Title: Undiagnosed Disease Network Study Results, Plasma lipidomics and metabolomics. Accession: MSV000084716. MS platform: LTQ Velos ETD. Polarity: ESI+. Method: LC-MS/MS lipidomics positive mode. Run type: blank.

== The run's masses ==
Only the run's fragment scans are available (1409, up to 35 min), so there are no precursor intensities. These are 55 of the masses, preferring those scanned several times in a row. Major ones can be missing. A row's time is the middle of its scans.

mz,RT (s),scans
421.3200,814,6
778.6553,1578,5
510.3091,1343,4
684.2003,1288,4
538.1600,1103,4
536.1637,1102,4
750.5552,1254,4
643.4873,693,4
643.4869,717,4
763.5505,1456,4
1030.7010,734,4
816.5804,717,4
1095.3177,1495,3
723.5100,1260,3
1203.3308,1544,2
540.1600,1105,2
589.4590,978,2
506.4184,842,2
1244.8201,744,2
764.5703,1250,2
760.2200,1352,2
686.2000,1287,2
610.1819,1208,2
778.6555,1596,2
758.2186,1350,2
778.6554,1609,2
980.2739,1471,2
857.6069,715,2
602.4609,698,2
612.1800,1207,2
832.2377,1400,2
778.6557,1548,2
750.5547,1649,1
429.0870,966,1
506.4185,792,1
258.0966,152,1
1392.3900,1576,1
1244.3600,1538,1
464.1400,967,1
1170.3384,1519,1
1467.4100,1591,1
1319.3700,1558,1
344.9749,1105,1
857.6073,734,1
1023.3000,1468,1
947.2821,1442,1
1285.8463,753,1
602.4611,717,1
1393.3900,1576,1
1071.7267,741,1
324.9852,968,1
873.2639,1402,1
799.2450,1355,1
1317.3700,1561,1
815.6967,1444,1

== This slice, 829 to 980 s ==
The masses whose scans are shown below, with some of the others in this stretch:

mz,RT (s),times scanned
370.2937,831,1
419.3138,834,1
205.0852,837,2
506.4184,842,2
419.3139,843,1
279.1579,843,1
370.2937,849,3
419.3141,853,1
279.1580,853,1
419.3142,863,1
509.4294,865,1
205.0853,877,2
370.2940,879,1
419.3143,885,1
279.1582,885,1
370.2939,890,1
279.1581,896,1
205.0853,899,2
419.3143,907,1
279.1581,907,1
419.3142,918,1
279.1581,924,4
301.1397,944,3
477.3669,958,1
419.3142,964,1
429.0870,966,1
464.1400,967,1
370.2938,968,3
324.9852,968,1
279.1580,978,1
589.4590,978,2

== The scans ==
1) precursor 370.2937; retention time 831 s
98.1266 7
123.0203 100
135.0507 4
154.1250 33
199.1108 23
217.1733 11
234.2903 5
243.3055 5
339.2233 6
Ion formula probably C21H40NO4+.

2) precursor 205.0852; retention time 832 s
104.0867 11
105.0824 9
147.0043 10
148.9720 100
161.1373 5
Ion formula probably C12H13O3+. A better scan would help confirm this. Some main peaks are unassigned, so the spectrum may be mixed.

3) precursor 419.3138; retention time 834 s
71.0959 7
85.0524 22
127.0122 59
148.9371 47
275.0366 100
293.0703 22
The ion is C26H43O4+. A better scan would help confirm this. Some main peaks are unassigned, so the spectrum may be mixed.

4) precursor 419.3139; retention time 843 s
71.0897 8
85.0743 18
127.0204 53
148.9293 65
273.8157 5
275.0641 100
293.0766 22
The ion is C26H43O4+. A better scan would help confirm this. Some main peaks are unassigned, so the spectrum may be mixed.

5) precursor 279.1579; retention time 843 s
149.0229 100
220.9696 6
Likely formula C16H22O4 ([M+H]+, ion C16H23O4+). Likely class: Benzene and substituted derivatives.
Fragment ions: 149.0229 = C8H5O3+
Possible structures for C16H22O4 [M+H]+ (probability): Diisobutyl phthalate, CC(C)COC(=O)c1ccccc1C(=O)OCC(C)C (26%); Octyl hydrogen phthalate, CCCCCCCCOC(=O)c1ccccc1C(=O)O (6%); Dibutyl phthalate, CCCCOC(=O)c1ccccc1C(=O)OCCCC (6%); other (62%)

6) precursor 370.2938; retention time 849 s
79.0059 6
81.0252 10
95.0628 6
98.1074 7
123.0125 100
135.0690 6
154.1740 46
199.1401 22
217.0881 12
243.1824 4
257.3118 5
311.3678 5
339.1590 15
Ion formula probably C21H40NO4+. A better scan would help confirm this. Some main peaks are unassigned, so the spectrum may be mixed.

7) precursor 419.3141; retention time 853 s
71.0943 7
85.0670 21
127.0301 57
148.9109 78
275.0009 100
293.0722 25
Ion formula probably C26H43O4+. A better scan would help confirm this. Some main peaks are unassigned, so the spectrum may be mixed.

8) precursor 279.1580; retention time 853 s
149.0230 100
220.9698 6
Likely formula C16H22O4 ([M+H]+, ion C16H23O4+). Likely class: Benzene and substituted derivatives.
Fragment ions: 149.0230 = C8H5O3+
Possible structures for C16H22O4 [M+H]+ (probability): Octyl hydrogen phthalate, CCCCCCCCOC(=O)c1ccccc1C(=O)O (20%); Diisobutyl phthalate, CC(C)COC(=O)c1ccccc1C(=O)OCC(C)C (7%); Dibutyl phthalate, CCCCOC(=O)c1ccccc1C(=O)OCCCC (6%); other (67%)

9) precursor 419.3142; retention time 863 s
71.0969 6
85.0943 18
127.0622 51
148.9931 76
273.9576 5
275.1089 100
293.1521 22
Ion formula probably C26H43O4+. A better scan would help confirm this. Some main peaks are unassigned, so the spectrum may be mixed.

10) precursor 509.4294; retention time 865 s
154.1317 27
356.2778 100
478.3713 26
[M+H]+ of C30H56N2O4; best candidate, uncertain: Bis(1,2,2,6,6-pentamethyl-4-piperidyl) sebacate, CN1C(C)(C)CC(OC(=O)CCCCCCCCC(=O)OC2CC(C)(C)N(C)C(C)(C)C2)CC1(C)C.
Fragment ions: 356.2778 = C20H38NO4+

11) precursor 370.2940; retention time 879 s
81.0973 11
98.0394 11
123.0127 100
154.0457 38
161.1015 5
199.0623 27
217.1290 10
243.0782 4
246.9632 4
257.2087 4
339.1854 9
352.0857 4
Ion formula probably C21H40NO4+. A better scan would help confirm this.

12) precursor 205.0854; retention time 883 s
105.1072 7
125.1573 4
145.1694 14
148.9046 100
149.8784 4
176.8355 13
Ion formula probably C12H13O3+. A better scan would help confirm this. Some main peaks are unassigned, so the spectrum may be mixed.

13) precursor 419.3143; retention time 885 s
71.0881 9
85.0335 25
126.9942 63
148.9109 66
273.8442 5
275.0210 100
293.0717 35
Ion formula probably C26H43O4+. A better scan would help confirm this. Some main peaks are unassigned, so the spectrum may be mixed.

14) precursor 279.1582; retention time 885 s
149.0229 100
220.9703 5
Likely formula C16H22O4 ([M+H]+, ion C16H23O4+). Likely class: Benzene and substituted derivatives.
Fragment ions: 149.0229 = C8H5O3+
Possible structures for C16H22O4 [M+H]+ (probability): Dibutyl phthalate, CCCCOC(=O)c1ccccc1C(=O)OCCCC (26%); Diisobutyl phthalate, CC(C)COC(=O)c1ccccc1C(=O)OCC(C)C (7%); Octyl hydrogen phthalate, CCCCCCCCOC(=O)c1ccccc1C(=O)O (7%); other (60%)

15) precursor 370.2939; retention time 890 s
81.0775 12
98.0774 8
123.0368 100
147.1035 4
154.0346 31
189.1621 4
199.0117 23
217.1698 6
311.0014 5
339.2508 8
Ion formula probably C21H40NO4+. A better scan would help confirm this. Some main peaks are unassigned, so the spectrum may be mixed.

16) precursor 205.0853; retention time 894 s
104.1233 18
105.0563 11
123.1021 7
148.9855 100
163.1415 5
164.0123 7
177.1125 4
The ion is C12H13O3+. A better scan would help confirm this. Some main peaks are unassigned, so the spectrum may be mixed.

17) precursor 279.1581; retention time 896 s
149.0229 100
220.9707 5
[M+H]+ of C16H22O4; a weak lead is Dibutyl phthalate, CCCCOC(=O)c1ccccc1C(=O)OCCCC or something close to it. Likely class: Benzene and substituted derivatives.
Fragment ions: 149.0229 = C8H5O3+
Possible structures for C16H22O4 [M+H]+ (probability): Dibutyl phthalate, CCCCOC(=O)c1ccccc1C(=O)OCCCC (45%); Octyl hydrogen phthalate, CCCCCCCCOC(=O)c1ccccc1C(=O)O (6%); Diisobutyl phthalate, CC(C)COC(=O)c1ccccc1C(=O)OCC(C)C (6%); Butyl isobutyl phthalate, CCCCOC(=O)c1ccccc1C(=O)OCC(C)C (4%); other (39%)

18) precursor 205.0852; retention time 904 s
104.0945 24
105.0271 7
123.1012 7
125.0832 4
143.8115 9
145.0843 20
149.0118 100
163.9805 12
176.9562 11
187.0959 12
Ion formula probably C12H13O3+. A better scan would help confirm this. Some main peaks are unassigned, so the spectrum may be mixed.

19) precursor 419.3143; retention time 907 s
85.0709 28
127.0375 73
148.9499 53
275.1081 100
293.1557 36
Ion formula probably C26H43O4+. A better scan would help confirm this. Some main peaks are unassigned, so the spectrum may be mixed.

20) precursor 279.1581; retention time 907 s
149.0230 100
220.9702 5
Likely formula C16H22O4 ([M+H]+, ion C16H23O4+). Likely class: Benzene and substituted derivatives.
Fragment ions: 149.0230 = C8H5O3+

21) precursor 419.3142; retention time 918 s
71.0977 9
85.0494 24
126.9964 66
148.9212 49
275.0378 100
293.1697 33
Ion formula probably C26H43O4+. A better scan would help confirm this. Some main peaks are unassigned, so the spectrum may be mixed.

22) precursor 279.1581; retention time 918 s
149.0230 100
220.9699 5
Likely formula C16H22O4 ([M+H]+, ion C16H23O4+). Likely class: Benzene and substituted derivatives.
Fragment ions: 149.0230 = C8H5O3+
Possible structures for C16H22O4 [M+H]+ (probability): Diisobutyl phthalate, CC(C)COC(=O)c1ccccc1C(=O)OCC(C)C (26%); Dibutyl phthalate, CCCCOC(=O)c1ccccc1C(=O)OCCCC (7%); Octyl hydrogen phthalate, CCCCCCCCOC(=O)c1ccccc1C(=O)O (6%); other (61%)

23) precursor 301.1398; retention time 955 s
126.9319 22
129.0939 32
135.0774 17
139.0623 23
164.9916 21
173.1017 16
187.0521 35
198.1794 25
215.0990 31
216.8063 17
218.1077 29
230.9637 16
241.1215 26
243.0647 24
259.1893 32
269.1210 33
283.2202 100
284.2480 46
Ion formula probably C16H22NaO4+. A better scan would help confirm this.

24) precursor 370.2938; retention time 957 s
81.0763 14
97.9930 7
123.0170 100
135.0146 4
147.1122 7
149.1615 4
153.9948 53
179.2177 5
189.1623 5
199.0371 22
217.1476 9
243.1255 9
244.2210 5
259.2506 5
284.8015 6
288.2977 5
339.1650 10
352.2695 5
Ion formula probably C21H40NO4+. Some main peaks are unassigned, so the spectrum may be mixed.

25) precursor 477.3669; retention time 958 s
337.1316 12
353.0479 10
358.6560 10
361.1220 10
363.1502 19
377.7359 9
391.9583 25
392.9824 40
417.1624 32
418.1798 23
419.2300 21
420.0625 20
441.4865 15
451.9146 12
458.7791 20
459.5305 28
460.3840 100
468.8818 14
Ion formula probably C28H49N2O4+. A better scan would help confirm this. Some main peaks are unassigned, so the spectrum may be mixed.

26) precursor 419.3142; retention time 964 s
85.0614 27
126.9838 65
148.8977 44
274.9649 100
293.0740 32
Ion formula probably C26H43O4+. A better scan would help confirm this. Some main peaks are unassigned, so the spectrum may be mixed.

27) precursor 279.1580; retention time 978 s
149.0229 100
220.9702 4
Likely formula C16H22O4 ([M+H]+, ion C16H23O4+). Likely class: Benzene and substituted derivatives.
Fragment ions: 149.0229 = C8H5O3+

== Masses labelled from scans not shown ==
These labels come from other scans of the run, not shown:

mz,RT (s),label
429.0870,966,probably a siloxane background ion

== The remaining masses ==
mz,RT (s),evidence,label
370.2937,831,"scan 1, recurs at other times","tentatively C21H40NO4+ (perhaps background, or a peak's tail)"
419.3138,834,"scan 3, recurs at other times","probably C26H43O4+ (the spectrum may be mixed) (perhaps background, or a peak's tail)"
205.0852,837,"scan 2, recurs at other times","tentatively C12H13O3+ (the spectrum may be mixed) (perhaps background, or a peak's tail)"
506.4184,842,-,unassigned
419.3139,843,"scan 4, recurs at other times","probably C26H43O4+ (the spectrum may be mixed) (perhaps background, or a peak's tail)"
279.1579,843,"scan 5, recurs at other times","probably C16H22O4 [M+H]+ (perhaps background, or a peak's tail)"
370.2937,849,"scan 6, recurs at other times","tentatively C21H40NO4+ (the spectrum may be mixed) (perhaps background, or a peak's tail)"
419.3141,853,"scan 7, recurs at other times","tentatively C26H43O4+ (the spectrum may be mixed) (perhaps background, or a peak's tail)"
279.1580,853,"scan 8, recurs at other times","probably C16H22O4 [M+H]+ (perhaps background, or a peak's tail)"
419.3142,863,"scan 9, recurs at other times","tentatively C26H43O4+ (the spectrum may be mixed) (perhaps background, or a peak's tail)"
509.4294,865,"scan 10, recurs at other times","tentatively Bis(1,2,2,6,6-pentamethyl-4-piperidyl) sebacate, C30H56N2O4 [M+H]+, usually a lab contaminant (perhaps background, or a peak's tail)"
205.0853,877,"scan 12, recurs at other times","tentatively C12H13O3+ (the spectrum may be mixed) (perhaps background, or a peak's tail)"
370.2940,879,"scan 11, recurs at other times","tentatively C21H40NO4+ (perhaps background, or a peak's tail)"
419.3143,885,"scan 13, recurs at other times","tentatively C26H43O4+ (the spectrum may be mixed) (perhaps background, or a peak's tail)"
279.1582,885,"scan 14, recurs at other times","probably C16H22O4 [M+H]+ (perhaps background, or a peak's tail)"
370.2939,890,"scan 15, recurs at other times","tentatively C21H40NO4+ (the spectrum may be mixed) (perhaps background, or a peak's tail)"
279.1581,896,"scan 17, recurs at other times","tentatively Dibutyl phthalate or an isomer, C16H22O4 [M+H]+, usually a lab contaminant (perhaps background, or a peak's tail)"
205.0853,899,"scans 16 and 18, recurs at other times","probably C12H13O3+ (the spectrum may be mixed) (perhaps background, or a peak's tail)"
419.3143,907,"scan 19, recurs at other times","tentatively C26H43O4+ (the spectrum may be mixed) (perhaps background, or a peak's tail)"
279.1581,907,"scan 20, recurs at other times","probably C16H22O4 [M+H]+ (perhaps background, or a peak's tail)"
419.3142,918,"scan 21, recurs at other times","tentatively C26H43O4+ (the spectrum may be mixed) (perhaps background, or a peak's tail)"
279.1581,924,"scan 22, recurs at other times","probably C16H22O4 [M+H]+ (perhaps background, or a peak's tail)"
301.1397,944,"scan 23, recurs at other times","tentatively C16H22NaO4+ (perhaps background, or a peak's tail)"
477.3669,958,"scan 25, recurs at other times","tentatively C28H49N2O4+ (the spectrum may be mixed) (perhaps background, or a peak's tail)"
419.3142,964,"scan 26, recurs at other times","tentatively C26H43O4+ (the spectrum may be mixed) (perhaps background, or a peak's tail)"
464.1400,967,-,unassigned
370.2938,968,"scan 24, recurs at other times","tentatively C21H40NO4+ (the spectrum may be mixed) (perhaps background, or a peak's tail)"
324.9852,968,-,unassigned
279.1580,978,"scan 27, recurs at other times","probably C16H22O4 [M+H]+ (perhaps background, or a peak's tail)"
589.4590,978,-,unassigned